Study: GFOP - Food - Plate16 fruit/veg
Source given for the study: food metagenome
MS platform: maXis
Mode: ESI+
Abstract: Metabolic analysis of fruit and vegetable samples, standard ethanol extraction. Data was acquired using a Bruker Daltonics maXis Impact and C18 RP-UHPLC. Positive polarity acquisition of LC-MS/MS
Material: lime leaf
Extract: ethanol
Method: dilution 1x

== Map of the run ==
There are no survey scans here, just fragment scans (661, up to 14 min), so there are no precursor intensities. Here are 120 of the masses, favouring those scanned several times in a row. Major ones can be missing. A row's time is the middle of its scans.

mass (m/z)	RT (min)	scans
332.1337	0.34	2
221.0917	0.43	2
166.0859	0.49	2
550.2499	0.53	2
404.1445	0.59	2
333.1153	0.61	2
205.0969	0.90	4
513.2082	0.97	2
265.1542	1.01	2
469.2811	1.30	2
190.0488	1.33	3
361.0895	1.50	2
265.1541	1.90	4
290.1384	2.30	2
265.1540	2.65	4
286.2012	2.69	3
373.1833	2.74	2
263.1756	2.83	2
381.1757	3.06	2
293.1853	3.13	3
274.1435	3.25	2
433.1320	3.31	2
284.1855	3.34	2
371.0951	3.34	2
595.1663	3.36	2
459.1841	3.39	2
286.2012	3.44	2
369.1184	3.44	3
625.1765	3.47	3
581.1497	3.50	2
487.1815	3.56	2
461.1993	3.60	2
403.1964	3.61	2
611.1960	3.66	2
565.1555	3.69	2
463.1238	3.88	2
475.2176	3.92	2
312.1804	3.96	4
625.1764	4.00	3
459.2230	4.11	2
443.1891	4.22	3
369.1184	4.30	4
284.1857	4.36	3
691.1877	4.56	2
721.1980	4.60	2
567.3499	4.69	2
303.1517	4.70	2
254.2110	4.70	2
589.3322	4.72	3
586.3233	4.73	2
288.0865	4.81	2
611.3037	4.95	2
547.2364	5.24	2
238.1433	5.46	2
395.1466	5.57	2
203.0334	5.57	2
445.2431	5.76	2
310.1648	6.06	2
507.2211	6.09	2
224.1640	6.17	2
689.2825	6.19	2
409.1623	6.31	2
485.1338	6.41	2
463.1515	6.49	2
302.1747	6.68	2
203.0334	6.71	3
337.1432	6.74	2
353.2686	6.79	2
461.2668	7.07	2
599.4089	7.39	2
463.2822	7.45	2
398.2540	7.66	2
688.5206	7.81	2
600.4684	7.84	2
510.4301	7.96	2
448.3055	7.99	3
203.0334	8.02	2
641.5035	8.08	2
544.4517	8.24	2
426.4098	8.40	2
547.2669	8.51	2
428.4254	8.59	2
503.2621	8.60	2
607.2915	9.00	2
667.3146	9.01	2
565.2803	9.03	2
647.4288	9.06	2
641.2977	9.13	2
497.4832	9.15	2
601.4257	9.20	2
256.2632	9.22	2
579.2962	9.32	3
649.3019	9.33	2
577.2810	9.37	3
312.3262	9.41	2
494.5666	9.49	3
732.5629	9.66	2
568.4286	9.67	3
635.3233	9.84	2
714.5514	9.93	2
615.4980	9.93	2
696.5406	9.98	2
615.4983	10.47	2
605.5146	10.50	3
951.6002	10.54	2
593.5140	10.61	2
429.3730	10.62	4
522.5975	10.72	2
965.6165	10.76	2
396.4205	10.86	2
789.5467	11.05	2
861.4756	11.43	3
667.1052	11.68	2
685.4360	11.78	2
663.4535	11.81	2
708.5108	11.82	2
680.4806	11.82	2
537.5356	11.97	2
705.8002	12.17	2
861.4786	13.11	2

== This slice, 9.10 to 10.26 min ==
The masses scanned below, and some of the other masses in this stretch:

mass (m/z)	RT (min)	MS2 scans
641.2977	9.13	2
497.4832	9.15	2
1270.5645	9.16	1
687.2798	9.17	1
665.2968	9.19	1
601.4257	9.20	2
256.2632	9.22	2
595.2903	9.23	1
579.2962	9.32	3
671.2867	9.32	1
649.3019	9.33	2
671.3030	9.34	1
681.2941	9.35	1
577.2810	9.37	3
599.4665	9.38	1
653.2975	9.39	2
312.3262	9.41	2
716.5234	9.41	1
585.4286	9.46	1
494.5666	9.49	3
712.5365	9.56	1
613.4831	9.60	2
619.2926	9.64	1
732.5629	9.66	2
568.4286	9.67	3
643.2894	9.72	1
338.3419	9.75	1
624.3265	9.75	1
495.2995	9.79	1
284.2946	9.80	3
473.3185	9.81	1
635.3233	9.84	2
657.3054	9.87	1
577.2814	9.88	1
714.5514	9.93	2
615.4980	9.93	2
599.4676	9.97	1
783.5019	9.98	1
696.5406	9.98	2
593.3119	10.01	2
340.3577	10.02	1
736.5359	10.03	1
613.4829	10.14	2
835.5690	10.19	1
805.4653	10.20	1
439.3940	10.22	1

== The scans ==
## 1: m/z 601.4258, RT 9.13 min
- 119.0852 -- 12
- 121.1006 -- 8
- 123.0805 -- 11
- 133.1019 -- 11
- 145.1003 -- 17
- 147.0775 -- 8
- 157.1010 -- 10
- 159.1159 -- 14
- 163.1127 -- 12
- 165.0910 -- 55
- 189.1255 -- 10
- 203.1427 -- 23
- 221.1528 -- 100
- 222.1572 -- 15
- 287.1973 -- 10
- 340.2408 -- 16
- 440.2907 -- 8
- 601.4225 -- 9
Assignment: The ion is C40H57O4+.
Peak formulas, by exact mass: 601.4225: precursor; 340.2408: C23H32O2+•; 221.1528: C14H21O2+; 203.1427: C14H19O+; 165.0910: C10H13O2+; 159.1159: C12H15+; 157.1010: C12H13+; 145.1003: C11H13+; 133.1019: C10H13+; 123.0805: C8H11O+; 121.1006: C9H13+; 119.0852: C9H11+

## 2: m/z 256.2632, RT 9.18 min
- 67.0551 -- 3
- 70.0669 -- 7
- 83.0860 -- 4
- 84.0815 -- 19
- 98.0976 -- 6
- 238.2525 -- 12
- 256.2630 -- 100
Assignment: C16H34NO+; most likely C16H33NO as [M+H]+. No structure assigned.
Peak formulas, by exact mass: 256.2630: precursor; 238.2525: C16H32N+ loss of H2O; 84.0815: C5H10N+ loss of C11H24O; 83.0860: C6H11+ loss of C10H23NO

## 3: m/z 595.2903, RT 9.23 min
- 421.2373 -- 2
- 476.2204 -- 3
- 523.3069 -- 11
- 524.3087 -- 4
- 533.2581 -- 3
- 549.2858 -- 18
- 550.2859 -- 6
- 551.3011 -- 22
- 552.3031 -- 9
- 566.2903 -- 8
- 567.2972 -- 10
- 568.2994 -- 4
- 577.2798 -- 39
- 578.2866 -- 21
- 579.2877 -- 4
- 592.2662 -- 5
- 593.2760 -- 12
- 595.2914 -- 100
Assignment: Tentative formulas, best first: C35H39N4O5+, score 0.45. Losses from the precursor: H2O to 577.2798, CO to 567.2972, CO2 to 551.3011, CH2O2 to 549.2858.

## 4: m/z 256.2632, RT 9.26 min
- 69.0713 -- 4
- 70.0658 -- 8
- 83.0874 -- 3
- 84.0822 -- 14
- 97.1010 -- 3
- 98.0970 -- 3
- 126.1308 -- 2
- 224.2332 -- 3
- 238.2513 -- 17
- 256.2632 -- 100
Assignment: C16H34NO+; most likely C16H33NO as [M+H]+. No structure assigned.
Peak formulas, by exact mass: 256.2632: precursor; 238.2513: C16H32N+ loss of H2O; 98.0970: C6H12N+ loss of C10H22O; 97.1010: C7H13+ loss of C9H21NO; 70.0658: C4H8N+ loss of C12H26O

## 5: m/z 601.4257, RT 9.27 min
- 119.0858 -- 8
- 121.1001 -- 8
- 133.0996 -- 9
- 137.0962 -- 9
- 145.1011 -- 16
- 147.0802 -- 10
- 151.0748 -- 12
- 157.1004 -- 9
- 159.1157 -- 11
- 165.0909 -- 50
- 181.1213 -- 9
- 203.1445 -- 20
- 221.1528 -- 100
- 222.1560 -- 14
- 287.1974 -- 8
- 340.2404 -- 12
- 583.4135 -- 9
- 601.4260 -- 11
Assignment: The ion is C40H57O4+. Likely class: Prenol lipids.
Peak formulas, by exact mass: 601.4260: precursor; 583.4135: C40H55O3+ loss of H2O; 340.2404: C23H32O2+•; 221.1528: C14H21O2+; 181.1213: C11H17O2+; 165.0909: C10H13O2+; 159.1157: C12H15+; 157.1004: C12H13+; 151.0748: C9H11O2+; 147.0802: C10H11O+; 145.1011: C11H13+; 137.0962: C9H13O+; 121.1001: C9H13+; 119.0858: C9H11+

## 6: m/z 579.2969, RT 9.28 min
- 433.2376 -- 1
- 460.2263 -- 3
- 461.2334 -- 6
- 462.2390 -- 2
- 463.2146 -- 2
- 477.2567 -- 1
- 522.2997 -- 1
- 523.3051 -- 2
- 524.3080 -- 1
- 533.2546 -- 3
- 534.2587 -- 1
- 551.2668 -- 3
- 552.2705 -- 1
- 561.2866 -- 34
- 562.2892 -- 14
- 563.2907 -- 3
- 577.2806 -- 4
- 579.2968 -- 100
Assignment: Tentative formulas, best first: C35H39N4O4+, score 0.11. Losses from the precursor: H2O to 561.2866, C2H6O to 533.2546.

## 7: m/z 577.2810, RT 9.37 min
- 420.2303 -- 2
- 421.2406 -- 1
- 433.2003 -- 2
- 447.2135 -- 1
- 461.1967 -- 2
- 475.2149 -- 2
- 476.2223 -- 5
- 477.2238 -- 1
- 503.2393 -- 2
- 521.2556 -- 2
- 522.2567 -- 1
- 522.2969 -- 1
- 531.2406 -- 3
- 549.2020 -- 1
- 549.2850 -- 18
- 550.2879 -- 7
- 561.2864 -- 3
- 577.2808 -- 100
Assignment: Losses from the precursor: CO to 549.2850, C2H6O to 531.2406.

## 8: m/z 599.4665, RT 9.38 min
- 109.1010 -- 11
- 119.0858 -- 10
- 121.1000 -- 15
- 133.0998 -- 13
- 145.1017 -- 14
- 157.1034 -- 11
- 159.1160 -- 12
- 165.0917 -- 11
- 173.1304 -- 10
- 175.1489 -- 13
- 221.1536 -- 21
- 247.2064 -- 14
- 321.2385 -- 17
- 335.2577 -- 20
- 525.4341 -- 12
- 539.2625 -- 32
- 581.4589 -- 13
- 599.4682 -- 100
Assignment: Ion formula probably C38H63O5+.
Peak formulas, by exact mass: 599.4682: precursor; 581.4589: C38H61O4+ loss of H2O; 335.2577: C21H35O3+; 247.2064: C17H27O+; 221.1536: C14H21O2+; 175.1489: C13H19+; 165.0917: C10H13O2+; 159.1160: C12H15+; 145.1017: C11H13+; 121.1000: C9H13+; 119.0858: C9H11+; 109.1010: C8H13+

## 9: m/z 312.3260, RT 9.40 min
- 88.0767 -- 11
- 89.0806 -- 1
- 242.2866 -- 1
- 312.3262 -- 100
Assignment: The ion is C20H42NO+. A better scan would help confirm this.

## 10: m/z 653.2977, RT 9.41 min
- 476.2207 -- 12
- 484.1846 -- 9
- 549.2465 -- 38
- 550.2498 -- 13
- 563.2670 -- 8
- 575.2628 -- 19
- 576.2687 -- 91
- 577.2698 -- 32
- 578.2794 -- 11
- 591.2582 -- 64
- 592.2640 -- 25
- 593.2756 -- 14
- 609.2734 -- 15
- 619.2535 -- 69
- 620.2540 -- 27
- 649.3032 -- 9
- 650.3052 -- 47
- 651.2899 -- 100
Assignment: Ion formula probably C37H41N4O7+.
Peak formulas, by exact mass: 619.2535: C36H35N4O6+; 609.2734: C35H37N4O6+ loss of C2H4O; 593.2756: C35H37N4O5+ loss of C2H4O2; 591.2582: C35H35N4O5+ loss of C2H6O2; 578.2794: C36H38N2O5+•; 576.2687: C32H38N3O7+ loss of C5H3N; 575.2628: C35H35N4O4+ loss of C2H6O3; 563.2670: C34H35N4O4+ loss of C3H6O3; 549.2465: C33H33N4O4+ loss of C4H8O3; 484.1846: C28H26N3O5+ loss of C9H15NO2; 476.2207: C32H30NO3+ loss of C5H11N3O4

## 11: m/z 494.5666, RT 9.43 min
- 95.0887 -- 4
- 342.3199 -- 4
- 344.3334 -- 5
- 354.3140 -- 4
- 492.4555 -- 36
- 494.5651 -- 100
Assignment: Ion formula probably C34H72N+. A better scan would help confirm this.

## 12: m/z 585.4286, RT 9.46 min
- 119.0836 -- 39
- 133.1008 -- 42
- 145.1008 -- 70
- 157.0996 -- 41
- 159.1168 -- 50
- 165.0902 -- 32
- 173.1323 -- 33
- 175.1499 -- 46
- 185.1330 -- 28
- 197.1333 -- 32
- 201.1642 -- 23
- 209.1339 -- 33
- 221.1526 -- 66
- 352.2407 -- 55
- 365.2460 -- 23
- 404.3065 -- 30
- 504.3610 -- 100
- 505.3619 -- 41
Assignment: Ion formula probably C40H57O3+.
Peak formulas, by exact mass: 504.3610: C34H48O3+•; 404.3065: C29H40O+•; 365.2460: C25H33O2+; 352.2407: C24H32O2+•; 221.1526: C14H21O2+; 201.1642: C15H21+; 197.1333: C15H17+; 185.1330: C14H17+; 173.1323: C13H17+; 165.0902: C10H13O2+; 159.1168: C12H15+; 145.1008: C11H13+; 133.1008: C10H13+
Candidates for C40H56O3 [M+H]+, with the chance of each: Antheraxanthin, CC(C=CC=C(C)C=CC1=C(C)CC(O)CC1(C)C)=CC=CC=C(C)C=CC=C(C)C=CC12OC1(C)CC(O)CC2(C)C, p=14%; capsanthin, CC(C=CC=C(C)C=CC(=O)C1(C)CC(O)CC1(C)C)=CC=CC=C(C)C=CC=C(C)C=CC1=C(C)CC(O)CC1(C)C, p=8%; Flavoxanthin, CC(C=CC=C(C)C=CC1C(C)=CC(O)CC1(C)C)=CC=CC=C(C)C=CC=C(C)C1C=C2C(C)(C)CC(O)CC2(C)O1, p=4%; something else, p=74%

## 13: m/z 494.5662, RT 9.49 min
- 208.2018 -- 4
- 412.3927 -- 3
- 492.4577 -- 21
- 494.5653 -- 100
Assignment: The ion is C34H72N+. A better scan would help confirm this.

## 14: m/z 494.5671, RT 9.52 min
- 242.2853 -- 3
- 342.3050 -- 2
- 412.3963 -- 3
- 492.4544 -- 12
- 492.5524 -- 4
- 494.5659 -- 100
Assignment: Ion formula probably C34H72N+. A better scan would help confirm this.

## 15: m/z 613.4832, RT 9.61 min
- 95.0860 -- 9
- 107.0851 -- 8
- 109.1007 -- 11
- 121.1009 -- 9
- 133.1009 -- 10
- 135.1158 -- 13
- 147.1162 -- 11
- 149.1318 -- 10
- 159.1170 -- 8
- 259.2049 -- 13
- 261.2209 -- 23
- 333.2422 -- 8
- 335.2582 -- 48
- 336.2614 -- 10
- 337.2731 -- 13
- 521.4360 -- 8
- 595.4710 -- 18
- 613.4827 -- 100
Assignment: The ion is C39H65O5+. Likely class: Glycerolipids.
Peak formulas, by exact mass: 613.4827: precursor; 595.4710: C39H63O4+ loss of H2O; 521.4360: C36H57O2+ loss of C3H8O3; 337.2731: C21H37O3+; 335.2582: C21H35O3+; 333.2422: C21H33O3+; 261.2209: C18H29O+; 259.2049: C18H27O+; 159.1170: C12H15+; 149.1318: C11H17+; 147.1162: C11H15+; 135.1158: C10H15+; 133.1009: C10H13+; 121.1009: C9H13+; 109.1007: C8H13+; 107.0851: C8H11+; 95.0860: C7H11+

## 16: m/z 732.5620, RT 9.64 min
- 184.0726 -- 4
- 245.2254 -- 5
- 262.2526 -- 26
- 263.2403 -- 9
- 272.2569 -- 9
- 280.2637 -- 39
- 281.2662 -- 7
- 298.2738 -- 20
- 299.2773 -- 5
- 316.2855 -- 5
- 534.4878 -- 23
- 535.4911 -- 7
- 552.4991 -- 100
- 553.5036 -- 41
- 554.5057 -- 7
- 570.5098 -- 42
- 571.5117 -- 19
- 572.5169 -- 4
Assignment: C40H78NO10+; most likely C40H77NO10 as [M+H]+. No structure assigned.
Peak formulas, by exact mass: 570.5098: C34H68NO5+ loss of C6H10O5; 552.4991: C34H66NO4+ loss of C6H12O6; 534.4878: C34H64NO3+ loss of C6H14O7; 316.2855: C18H38NO3+; 298.2738: C18H36NO2+; 280.2637: C18H34NO+; 272.2569: C16H34NO2+; 262.2526: C18H32N+; 245.2254: C18H29+

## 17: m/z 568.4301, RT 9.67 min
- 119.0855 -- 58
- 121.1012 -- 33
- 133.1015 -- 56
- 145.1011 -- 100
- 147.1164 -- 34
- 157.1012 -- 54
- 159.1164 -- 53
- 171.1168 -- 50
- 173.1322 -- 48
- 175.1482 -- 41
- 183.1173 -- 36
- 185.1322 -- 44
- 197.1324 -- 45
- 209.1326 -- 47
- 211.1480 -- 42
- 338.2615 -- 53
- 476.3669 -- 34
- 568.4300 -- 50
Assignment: Tentative formulas, best first: C31H58N3O6+, score 0.25. By mass alone: 173.1322 C13H17+, 171.1168 C13H15+, 159.1164 C12H15+, 157.1012 C12H13+, 147.1164 C11H15+, 145.1011 C11H13+, 133.1015 C10H13+, 121.1012 C9H13+, 119.0855 C9H11+.

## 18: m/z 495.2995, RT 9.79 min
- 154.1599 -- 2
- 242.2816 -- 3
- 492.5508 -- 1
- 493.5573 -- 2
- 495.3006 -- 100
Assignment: The ion is C29H45NaO3P+. Another ion of the same compound would help confirm this.

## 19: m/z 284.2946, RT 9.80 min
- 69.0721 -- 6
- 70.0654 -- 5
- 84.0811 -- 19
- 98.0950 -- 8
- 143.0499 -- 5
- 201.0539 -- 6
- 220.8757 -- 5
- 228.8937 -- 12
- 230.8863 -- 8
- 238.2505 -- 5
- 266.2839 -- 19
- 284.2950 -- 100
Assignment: C18H38NO+; most likely C18H37NO as [M+H]+. No structure assigned.

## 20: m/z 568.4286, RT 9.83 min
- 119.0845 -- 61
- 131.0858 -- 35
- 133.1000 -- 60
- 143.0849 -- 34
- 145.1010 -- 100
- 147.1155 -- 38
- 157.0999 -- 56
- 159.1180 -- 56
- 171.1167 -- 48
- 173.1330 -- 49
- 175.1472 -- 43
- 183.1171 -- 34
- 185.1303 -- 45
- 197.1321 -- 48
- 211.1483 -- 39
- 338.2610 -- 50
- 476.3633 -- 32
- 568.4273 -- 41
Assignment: By mass alone: 173.1330 C13H17+, 171.1167 C13H15+, 145.1010 C11H13+, 143.0849 C11H11+, 131.0858 C10H11+, 119.0845 C9H11+.

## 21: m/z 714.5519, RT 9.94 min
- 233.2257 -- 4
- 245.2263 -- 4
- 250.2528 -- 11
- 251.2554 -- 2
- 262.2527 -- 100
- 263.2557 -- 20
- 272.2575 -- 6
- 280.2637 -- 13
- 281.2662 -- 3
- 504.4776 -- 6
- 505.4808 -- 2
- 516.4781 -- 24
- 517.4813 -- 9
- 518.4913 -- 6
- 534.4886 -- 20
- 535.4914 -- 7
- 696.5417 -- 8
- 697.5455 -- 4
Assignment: Tentatively the lipid HexCer 34:2;O3 (C40H75NO9, [M+H]+).
Peak formulas, by exact mass: 696.5417: C40H74NO8+ loss of H2O; 534.4886: C34H64NO3+ loss of C6H12O6; 518.4913: C34H64NO2+ loss of C6H12O7; 516.4781: C34H62NO2+ loss of C6H14O7; 504.4776: C33H62NO2+; 280.2637: C18H34NO+; 272.2575: C16H34NO2+; 262.2527: C18H32N+; 250.2528: C17H32N+; 233.2257: C17H29+

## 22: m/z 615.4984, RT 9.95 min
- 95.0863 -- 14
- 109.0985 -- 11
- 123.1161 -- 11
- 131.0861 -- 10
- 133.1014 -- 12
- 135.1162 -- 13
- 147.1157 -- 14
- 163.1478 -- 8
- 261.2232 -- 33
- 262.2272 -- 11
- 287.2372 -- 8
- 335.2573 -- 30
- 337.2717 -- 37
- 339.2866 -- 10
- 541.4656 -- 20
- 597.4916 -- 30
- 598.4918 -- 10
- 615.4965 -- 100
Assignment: Ion formula probably C39H67O5+.
Peak formulas, by exact mass: 615.4965: precursor; 598.4918: C39H66O4+•; 339.2866: C21H39O3+; 337.2717: C21H37O3+; 335.2573: C21H35O3+; 287.2372: C20H31O+; 163.1478: C12H19+; 147.1157: C11H15+; 135.1162: C10H15+; 133.1014: C10H13+; 131.0861: C10H11+; 123.1161: C9H15+; 95.0863: C7H11+

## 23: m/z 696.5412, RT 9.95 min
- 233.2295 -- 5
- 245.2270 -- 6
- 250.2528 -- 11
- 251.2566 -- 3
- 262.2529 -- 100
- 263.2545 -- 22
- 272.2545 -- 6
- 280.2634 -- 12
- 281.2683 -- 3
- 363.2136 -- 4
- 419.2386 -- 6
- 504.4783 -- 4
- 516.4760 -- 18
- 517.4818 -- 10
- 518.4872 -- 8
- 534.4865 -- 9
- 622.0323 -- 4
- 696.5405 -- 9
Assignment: Elutes with scan 21, and the two masses fit one molecule, C40H75NO9, as [M+H]+ there and [M+H-H2O]+ here. That would make the ion C40H74NO8+.
Peak formulas, by exact mass: 696.5405: precursor; 534.4865: C34H64NO3+ loss of C6H10O5; 517.4818: C31H65O5+ loss of C9H9NO3; 516.4760: C34H62NO2+ loss of C6H12O6; 504.4783: C33H62NO2+ loss of C7H12O6; 280.2634: C18H34NO+; 262.2529: C18H32N+; 250.2528: C17H32N+; 245.2270: C18H29+

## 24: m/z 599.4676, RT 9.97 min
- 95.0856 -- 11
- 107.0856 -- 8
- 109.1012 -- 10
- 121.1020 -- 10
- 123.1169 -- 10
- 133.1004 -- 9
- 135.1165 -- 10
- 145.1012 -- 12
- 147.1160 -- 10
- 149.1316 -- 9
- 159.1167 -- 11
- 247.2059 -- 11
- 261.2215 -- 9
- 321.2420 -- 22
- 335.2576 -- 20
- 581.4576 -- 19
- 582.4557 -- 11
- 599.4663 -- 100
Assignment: Ion formula probably C38H63O5+.
Peak formulas, by exact mass: 599.4663: precursor; 581.4576: C38H61O4+ loss of H2O; 335.2576: C21H35O3+; 321.2420: C20H33O3+; 261.2215: C18H29O+; 247.2059: C17H27O+; 159.1167: C12H15+; 149.1316: C11H17+; 147.1160: C11H15+; 145.1012: C11H13+; 135.1165: C10H15+; 133.1004: C10H13+; 123.1169: C9H15+; 109.1012: C8H13+; 107.0856: C8H11+; 95.0856: C7H11+

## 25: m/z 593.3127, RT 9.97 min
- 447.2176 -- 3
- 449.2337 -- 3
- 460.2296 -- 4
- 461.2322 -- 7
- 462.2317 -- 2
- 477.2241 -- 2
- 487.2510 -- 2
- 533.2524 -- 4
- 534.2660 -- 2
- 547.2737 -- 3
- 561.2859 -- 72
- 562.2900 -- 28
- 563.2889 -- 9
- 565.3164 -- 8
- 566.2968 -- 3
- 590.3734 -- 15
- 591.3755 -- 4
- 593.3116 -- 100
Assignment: Losses from the precursor: CO to 565.3164, CH4O to 561.2859.

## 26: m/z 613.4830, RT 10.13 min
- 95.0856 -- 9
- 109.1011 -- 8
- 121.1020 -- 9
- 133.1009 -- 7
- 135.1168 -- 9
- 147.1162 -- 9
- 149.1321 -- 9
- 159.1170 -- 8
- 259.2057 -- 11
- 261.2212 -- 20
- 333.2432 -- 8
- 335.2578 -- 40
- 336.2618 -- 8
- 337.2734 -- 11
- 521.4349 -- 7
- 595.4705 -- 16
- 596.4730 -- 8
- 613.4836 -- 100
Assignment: The ion is C39H65O5+.
Peak formulas, by exact mass: 613.4836: precursor; 595.4705: C39H63O4+ loss of H2O; 521.4349: C36H57O2+ loss of C3H8O3; 337.2734: C21H37O3+; 335.2578: C21H35O3+; 333.2432: C21H33O3+; 261.2212: C18H29O+; 259.2057: C18H27O+; 159.1170: C12H15+; 149.1321: C11H17+; 147.1162: C11H15+; 135.1168: C10H15+; 133.1009: C10H13+; 109.1011: C8H13+; 95.0856: C7H11+

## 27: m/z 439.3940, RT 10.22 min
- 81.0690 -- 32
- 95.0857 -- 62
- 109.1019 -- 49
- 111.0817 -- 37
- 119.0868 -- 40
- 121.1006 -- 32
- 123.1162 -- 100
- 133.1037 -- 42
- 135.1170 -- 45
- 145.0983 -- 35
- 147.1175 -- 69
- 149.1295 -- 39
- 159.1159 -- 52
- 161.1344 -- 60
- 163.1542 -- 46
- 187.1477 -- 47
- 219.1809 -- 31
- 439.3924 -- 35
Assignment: Ion formula probably C31H51O+.
Peak formulas, by exact mass: 439.3924: precursor; 187.1477: C14H19+; 159.1159: C12H15+; 147.1175: C11H15+; 135.1170: C10H15+; 123.1162: C9H15+; 121.1006: C9H13+; 109.1019: C8H13+; 95.0857: C7H11+; 81.0690: C6H9+
Candidates for C31H50O [M+H]+, with the chance of each: C=CC12CCC(C(=C)C)C1C1CCC3C4(C)CCC(O)C(C)(C)C4CCC3(C)C1(C)CC2, p=8%; CCC1CCCCC1C=CC(C)C1CCC2C3CC=C4CC(O)CCC4(C)C3CCC12C, p=6%; CC(CCC12CCC(CC1)CC2)C1CCC2C3CC=C4CC(O)CCC4(C)C3CCC12C, p=5%; C=C(C)C(C=CC(C)C1CCC2C3CC=C4CC(O)CCC4(C)C3CCC12C)C(C)(C)C, p=4%; Ophirasterol, C=C(CC)C(C=CC(C)C1CCC2C3CC=C4CC(O)CCC4(C)C3CCC12C)C(C)C, p=3%; something else, p=74%

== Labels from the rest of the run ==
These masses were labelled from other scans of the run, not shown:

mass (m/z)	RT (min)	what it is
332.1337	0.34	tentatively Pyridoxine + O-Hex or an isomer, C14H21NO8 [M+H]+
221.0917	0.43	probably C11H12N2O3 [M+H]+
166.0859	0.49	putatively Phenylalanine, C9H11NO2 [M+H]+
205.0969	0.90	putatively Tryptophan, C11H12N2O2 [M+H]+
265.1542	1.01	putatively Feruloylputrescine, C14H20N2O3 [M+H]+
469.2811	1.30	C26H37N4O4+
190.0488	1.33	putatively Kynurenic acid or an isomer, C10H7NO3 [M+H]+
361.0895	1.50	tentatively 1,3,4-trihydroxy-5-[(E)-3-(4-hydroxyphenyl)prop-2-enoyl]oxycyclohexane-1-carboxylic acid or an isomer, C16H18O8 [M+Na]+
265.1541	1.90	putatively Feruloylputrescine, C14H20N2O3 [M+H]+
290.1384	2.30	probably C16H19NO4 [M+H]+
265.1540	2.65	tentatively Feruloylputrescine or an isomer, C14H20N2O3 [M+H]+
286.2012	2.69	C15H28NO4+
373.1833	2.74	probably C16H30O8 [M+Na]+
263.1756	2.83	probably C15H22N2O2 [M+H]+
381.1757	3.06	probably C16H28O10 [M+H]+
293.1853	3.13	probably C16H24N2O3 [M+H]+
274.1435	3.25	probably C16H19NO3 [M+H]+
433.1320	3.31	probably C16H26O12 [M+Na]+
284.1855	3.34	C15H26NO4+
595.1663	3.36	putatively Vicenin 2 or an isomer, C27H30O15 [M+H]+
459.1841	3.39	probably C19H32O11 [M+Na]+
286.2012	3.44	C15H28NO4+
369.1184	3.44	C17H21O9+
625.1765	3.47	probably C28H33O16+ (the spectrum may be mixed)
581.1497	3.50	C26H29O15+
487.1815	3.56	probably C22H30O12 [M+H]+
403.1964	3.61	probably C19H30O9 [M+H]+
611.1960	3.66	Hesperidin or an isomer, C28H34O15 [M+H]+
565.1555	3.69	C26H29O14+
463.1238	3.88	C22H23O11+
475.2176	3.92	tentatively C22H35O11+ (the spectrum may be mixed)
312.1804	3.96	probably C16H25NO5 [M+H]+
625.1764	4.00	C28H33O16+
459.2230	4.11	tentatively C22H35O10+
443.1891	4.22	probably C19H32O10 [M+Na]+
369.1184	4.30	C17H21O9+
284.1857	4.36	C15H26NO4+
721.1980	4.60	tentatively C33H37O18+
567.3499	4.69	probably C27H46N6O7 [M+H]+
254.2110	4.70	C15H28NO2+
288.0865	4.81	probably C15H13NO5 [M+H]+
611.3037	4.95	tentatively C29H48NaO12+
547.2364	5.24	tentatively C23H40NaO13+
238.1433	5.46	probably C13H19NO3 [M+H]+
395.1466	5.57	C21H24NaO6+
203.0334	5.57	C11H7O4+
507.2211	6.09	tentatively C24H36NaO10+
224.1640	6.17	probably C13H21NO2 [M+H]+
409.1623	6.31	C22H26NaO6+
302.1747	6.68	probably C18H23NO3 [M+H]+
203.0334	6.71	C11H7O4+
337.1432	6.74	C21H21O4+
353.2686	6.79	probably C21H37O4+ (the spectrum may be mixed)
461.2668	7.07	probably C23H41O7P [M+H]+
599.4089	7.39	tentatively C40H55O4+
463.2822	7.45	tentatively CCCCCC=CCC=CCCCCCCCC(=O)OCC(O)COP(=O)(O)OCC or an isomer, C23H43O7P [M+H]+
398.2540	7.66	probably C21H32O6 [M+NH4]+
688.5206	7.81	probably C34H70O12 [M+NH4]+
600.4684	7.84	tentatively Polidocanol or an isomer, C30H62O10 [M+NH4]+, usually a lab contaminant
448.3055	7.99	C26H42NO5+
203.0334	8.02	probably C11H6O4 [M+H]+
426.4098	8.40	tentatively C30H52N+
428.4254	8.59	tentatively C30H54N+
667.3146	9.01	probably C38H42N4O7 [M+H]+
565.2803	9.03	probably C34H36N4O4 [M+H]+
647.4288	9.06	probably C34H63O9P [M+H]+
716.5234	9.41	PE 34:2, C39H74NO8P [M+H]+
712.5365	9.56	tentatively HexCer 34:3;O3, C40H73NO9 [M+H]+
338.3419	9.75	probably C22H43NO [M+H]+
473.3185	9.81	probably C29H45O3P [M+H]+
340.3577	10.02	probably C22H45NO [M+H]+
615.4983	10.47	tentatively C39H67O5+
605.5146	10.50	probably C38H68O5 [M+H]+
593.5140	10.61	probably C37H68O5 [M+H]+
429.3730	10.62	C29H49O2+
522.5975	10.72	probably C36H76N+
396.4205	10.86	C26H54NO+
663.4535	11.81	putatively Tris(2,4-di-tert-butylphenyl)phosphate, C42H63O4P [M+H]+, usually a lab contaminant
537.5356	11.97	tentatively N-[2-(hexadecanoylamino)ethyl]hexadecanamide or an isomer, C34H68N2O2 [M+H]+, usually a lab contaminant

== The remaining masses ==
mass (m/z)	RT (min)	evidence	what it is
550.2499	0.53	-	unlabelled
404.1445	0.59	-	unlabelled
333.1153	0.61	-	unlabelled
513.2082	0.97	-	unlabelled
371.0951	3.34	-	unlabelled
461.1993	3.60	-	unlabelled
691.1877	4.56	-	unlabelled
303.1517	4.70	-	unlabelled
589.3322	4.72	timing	probably [M+Na]+ of the molecule that gives 567.3499 (C27H46N6O7)
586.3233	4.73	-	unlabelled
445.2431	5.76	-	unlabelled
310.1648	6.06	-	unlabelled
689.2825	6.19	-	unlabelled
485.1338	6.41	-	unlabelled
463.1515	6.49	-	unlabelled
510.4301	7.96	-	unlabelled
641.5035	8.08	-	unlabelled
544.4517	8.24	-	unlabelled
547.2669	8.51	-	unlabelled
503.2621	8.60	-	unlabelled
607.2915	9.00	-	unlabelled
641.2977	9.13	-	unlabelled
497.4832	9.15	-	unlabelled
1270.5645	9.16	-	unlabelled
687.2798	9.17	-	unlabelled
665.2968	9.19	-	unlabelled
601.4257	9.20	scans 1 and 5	C40H57O4+
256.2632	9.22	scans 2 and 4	probably C16H33NO [M+H]+
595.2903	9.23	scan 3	unlabelled
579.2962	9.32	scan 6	unlabelled
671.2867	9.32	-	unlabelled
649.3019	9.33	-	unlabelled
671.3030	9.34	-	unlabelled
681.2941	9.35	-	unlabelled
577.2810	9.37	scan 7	unlabelled
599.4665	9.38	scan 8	tentatively C38H63O5+
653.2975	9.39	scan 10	tentatively C37H41N4O7+
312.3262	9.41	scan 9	probably C20H42NO+
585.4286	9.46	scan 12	tentatively C40H57O3+
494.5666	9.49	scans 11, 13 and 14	tentatively C34H72N+
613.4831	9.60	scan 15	C39H65O5+
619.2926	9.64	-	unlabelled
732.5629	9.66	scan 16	probably C40H77NO10 [M+H]+
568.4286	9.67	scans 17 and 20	unlabelled
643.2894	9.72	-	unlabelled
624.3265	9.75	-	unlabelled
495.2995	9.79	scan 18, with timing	probably [M+Na]+ of the molecule that gives 473.3185 (C29H45O3P)
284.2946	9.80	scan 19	probably C18H37NO [M+H]+
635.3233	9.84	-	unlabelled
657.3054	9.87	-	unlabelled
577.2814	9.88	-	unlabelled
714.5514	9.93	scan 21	tentatively HexCer 34:2;O3, C40H75NO9 [M+H]+
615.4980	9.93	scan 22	tentatively C39H67O5+
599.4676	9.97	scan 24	tentatively C38H63O5+
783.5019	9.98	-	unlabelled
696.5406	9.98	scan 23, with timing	probably [M+H-H2O]+ of the molecule that gives 714.5514 (tentatively HexCer 34:2;O3)
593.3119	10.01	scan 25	unlabelled
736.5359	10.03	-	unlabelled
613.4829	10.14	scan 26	C39H65O5+
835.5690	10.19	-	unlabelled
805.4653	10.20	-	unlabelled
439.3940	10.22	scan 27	tentatively C31H51O+
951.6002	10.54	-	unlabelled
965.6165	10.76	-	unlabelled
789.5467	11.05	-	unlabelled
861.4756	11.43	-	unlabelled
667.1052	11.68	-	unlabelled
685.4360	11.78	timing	probably [M+Na]+ of the molecule that gives 663.4535 (putatively Tris(2,4-di-tert-butylphenyl)phosphate), usually a lab contaminant
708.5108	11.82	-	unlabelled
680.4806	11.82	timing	probably [M+NH4]+ of the molecule that gives 663.4535 (putatively Tris(2,4-di-tert-butylphenyl)phosphate), usually a lab contaminant
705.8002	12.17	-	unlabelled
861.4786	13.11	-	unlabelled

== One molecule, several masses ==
- At 4.69 min, 2 masses probably come from one molecule, C27H46N6O7: 567.3499 [M+H]+ and 589.3322 [M+Na]+.
- At 9.81 min, 2 masses probably come from one molecule, C29H45O3P: 473.3185 [M+H]+ and 495.2995 [M+Na]+.
- At 9.93 min, 2 masses probably come from one molecule, tentatively HexCer 34:2;O3 (C40H75NO9): 714.5514 [M+H]+ and 696.5406 [M+H-H2O]+.
- At 11.81 min, 3 masses probably come from one molecule, putatively Tris(2,4-di-tert-butylphenyl)phosphate (C42H63O4P), usually a lab contaminant: 663.4535 [M+H]+, 685.4360 [M+Na]+ and 680.4806 [M+NH4]+.